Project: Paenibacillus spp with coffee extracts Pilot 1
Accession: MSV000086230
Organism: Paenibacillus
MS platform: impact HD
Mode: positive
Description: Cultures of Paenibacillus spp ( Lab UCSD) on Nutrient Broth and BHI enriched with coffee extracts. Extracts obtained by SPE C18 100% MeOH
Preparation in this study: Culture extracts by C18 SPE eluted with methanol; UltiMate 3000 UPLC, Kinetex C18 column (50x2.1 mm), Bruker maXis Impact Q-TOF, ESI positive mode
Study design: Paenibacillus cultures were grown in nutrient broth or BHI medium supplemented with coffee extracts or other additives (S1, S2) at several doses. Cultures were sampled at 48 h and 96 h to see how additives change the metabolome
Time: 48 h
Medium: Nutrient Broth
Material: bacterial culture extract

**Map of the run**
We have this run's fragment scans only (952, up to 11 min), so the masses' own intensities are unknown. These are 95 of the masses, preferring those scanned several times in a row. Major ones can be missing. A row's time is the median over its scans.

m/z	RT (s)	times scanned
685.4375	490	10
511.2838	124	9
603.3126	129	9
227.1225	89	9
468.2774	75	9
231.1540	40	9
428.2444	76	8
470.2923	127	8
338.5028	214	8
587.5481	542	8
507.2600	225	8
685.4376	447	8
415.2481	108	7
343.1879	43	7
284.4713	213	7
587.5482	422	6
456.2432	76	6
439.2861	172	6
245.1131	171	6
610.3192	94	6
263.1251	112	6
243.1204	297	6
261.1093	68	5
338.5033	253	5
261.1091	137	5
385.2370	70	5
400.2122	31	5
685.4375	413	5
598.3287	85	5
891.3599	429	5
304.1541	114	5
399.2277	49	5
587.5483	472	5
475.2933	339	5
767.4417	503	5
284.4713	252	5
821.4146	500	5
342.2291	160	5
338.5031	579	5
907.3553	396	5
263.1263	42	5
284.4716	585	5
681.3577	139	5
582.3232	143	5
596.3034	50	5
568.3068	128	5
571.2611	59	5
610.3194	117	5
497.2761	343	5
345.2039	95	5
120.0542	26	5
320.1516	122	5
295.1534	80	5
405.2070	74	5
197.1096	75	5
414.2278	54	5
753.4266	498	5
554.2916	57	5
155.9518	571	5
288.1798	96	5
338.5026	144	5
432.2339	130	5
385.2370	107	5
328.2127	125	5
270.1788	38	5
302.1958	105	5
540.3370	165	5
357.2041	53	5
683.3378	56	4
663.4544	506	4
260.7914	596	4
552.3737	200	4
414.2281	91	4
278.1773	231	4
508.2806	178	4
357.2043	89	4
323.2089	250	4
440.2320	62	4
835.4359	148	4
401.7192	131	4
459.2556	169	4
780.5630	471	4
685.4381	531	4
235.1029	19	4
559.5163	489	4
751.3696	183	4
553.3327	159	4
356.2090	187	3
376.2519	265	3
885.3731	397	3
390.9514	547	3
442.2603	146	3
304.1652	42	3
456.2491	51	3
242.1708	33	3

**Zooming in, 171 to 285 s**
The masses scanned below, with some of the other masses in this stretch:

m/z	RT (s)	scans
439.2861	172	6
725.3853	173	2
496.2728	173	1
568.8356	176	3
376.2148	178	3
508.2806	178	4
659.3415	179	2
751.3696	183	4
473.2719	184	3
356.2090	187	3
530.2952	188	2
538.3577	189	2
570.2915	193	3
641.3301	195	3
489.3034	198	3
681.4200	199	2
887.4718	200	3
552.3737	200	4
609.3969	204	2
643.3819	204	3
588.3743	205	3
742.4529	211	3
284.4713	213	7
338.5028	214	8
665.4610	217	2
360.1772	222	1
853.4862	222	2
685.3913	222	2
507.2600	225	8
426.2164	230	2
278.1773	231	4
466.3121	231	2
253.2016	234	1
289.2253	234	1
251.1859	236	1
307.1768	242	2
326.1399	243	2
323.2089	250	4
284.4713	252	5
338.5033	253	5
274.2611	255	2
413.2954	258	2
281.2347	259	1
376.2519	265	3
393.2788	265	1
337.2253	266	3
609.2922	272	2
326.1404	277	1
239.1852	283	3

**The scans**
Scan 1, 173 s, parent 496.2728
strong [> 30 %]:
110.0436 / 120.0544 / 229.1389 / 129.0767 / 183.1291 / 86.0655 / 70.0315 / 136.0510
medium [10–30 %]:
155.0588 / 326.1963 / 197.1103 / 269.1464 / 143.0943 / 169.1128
Unassigned.

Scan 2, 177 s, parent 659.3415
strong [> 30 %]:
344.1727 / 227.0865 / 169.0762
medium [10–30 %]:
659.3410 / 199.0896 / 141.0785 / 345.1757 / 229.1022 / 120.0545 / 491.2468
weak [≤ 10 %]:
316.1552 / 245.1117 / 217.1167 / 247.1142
Best ion formula, uncertain: C32H47N6O9+. This spectrum alone may not be enough to confirm it.
Possible structures for C32H46N6O9 [M+H]+ (probability): CC(N)C(=O)N1CCCC1C(=O)NC(Cc1ccccc1)C(=O)N1CCCC1C(=O)NC(CCC(=O)O)C(=O)NC(C(=O)O)C(C)C (in silico), p=0.13; other, p=0.87
Peak assignments: 169.0762 = C11H9N2+; 247.1142 = C7H15N6O4+; 344.1727 = C17H22N5O3+; 491.2468 = C19H35N6O9+; 659.3410 = C32H47N6O9+ precursor

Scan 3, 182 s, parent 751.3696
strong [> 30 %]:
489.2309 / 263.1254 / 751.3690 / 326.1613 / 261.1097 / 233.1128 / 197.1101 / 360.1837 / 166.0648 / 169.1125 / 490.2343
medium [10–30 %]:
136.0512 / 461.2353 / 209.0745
Best ion formula, uncertain: C38H51N6O10+. This spectrum alone may not be enough to confirm it.
Possible structures for C38H50N6O10 [M+H]+ (probability): CC(C)C(NC(=O)C1CCCN1C(=O)C(N)Cc1ccc(O)cc1)C(=O)NC(CCC(=O)O)C(=O)N1CCCC1C(=O)NC(Cc1ccccc1)C(=O)O, p=0.49; other, p=0.51
Peak assignments: 166.0648 = C12H8N+; 233.1128 = C9H17N2O5+; 261.1097 = C11H13N6O2+; 263.1254 = C11H15N6O2+; 461.2353 = C18H33N6O8+; 489.2309 = C19H33N6O9+; 751.3690 = C38H51N6O10+ precursor

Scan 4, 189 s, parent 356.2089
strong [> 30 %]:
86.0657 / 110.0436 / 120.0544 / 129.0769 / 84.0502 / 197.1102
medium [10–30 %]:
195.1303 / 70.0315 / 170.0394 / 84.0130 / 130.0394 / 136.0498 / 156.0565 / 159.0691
Small ions: 130.0394 C7H4N3+.

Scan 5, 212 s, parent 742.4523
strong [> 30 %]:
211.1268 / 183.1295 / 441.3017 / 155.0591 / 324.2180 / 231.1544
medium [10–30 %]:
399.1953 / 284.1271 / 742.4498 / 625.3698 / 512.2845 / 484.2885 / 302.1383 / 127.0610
Best ion formula, uncertain: C38H60N7O8+. This spectrum alone may not be enough to confirm it.
Possible structures for C38H59N7O8 [M+H]+ (probability): CCC(C)C(NC(=O)C(NC(=O)C1CCCN1C(=O)C(Cc1ccccc1)NC(=O)C1CCCN1C(=O)CN)C(C)CC)C(=O)NC(C(=O)O)C(C)C, p=0.11; CCC(C)C(NC(=O)C1CCCN1C(=O)C(Cc1ccccc1)NC(=O)C1CCCN1C(=O)CN)C(=O)NC(CC(C)C)C(=O)NC(C(=O)O)C(C)C, p=0.06; other, p=0.83
Peak assignments: 127.0610 = C4H7N4O+; 284.1271 = C17H18NO3+; 302.1383 = C17H20NO4+; 399.1953 = C27H27O3+; 625.3698 = C33H49N6O6+; 742.4498 = C38H60N7O8+ precursor

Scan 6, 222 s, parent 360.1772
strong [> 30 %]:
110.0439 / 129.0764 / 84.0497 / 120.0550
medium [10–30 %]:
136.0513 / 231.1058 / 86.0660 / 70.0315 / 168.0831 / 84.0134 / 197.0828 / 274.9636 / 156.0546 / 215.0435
No confident match or formula.

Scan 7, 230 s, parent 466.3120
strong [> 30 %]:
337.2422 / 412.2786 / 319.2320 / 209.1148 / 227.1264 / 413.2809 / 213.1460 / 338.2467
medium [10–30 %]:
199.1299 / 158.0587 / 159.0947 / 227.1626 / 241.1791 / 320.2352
Mass differences fit 3 H2O to 412.2786.

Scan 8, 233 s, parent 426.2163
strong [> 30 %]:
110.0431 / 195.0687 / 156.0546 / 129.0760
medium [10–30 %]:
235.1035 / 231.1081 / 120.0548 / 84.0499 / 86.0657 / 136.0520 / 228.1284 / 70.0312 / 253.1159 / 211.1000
No confident match or formula.

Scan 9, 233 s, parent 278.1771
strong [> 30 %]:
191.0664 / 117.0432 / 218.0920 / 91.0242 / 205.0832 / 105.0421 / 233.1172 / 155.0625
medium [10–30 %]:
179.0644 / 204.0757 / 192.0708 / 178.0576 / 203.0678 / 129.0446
Unassigned.

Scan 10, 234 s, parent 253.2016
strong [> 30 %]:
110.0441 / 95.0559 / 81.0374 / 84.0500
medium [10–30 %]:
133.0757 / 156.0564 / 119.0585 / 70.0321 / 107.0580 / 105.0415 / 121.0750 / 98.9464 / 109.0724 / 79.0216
No annotation.

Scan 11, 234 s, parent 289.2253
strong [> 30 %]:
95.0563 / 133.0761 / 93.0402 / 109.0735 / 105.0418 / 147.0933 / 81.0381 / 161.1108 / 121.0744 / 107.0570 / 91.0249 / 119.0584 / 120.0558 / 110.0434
Unassigned.

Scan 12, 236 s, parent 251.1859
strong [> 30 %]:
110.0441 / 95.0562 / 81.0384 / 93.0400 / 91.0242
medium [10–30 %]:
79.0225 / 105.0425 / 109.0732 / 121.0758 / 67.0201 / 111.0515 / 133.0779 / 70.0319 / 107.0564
Small ions: 121.0758 C7H9N2+.

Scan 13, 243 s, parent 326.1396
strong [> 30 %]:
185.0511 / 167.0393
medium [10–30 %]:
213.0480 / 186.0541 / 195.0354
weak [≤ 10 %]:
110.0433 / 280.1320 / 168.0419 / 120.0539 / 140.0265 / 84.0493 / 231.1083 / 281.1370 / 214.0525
Best ion formula, uncertain: C19H20NO4+. This scan alone may not settle the call. Much of the strong signal is not assigned to this ion.

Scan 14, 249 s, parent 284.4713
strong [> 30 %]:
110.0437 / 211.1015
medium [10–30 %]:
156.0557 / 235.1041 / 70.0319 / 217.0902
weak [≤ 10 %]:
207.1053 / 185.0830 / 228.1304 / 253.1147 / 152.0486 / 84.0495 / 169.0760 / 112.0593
No confident match or formula.

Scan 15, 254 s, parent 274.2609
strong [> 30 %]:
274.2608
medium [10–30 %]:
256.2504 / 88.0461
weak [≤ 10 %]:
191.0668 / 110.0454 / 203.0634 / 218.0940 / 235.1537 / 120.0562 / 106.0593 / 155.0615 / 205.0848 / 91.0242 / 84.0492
Mass differences fit H2O to 256.2504.

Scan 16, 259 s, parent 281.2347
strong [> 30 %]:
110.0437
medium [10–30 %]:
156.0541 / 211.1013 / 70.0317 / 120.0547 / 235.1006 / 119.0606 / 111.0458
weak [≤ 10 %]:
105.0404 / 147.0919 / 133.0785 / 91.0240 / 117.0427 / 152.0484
Unassigned.

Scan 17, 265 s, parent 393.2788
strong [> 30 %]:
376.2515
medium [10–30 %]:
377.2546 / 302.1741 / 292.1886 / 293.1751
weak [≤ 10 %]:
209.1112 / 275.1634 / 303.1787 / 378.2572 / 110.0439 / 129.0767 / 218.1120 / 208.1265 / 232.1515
Mass differences fit NH3 to 376.2515. Candidate ion formulas, none certain: C19H41N2O4S+ 0.44.

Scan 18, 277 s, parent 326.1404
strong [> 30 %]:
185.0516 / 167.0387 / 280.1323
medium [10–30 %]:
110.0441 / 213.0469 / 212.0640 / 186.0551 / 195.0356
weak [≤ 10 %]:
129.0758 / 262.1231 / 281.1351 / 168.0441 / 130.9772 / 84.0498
C19H20NO4+; most likely C19H19NO4 as [M+H]+. No structure assigned. Much of the strong signal is not assigned to this ion.

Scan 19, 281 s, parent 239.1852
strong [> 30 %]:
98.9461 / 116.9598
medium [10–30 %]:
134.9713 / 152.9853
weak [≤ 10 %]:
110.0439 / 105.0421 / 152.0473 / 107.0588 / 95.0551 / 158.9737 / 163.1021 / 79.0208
Reads as inorganic or metal-containing ion.

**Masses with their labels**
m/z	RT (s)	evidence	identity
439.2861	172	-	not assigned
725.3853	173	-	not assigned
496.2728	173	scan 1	not assigned
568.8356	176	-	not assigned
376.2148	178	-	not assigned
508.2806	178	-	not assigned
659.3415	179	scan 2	tentatively C32H47N6O9+
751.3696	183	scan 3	tentatively C38H51N6O10+
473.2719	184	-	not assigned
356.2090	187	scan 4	not assigned
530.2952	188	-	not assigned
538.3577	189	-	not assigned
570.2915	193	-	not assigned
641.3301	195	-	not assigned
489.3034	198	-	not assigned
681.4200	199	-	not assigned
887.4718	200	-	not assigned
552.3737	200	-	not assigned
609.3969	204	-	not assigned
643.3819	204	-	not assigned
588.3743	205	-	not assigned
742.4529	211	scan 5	tentatively C38H60N7O8+
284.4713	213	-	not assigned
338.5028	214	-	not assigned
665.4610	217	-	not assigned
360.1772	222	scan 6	not assigned
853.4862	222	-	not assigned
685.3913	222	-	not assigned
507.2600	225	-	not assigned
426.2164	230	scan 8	not assigned
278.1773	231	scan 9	not assigned
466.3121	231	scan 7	not assigned
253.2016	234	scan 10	not assigned
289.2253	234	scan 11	not assigned
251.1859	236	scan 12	not assigned
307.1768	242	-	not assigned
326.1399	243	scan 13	tentatively C19H20NO4+ (the spectrum may be mixed)
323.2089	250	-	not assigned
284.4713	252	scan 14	not assigned
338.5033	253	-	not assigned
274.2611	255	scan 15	not assigned
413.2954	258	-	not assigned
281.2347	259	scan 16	not assigned
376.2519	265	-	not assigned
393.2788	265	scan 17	not assigned
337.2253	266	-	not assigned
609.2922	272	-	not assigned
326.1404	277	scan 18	probably C19H19NO4 [M+H]+ (the spectrum may be mixed)
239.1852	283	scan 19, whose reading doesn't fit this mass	not assigned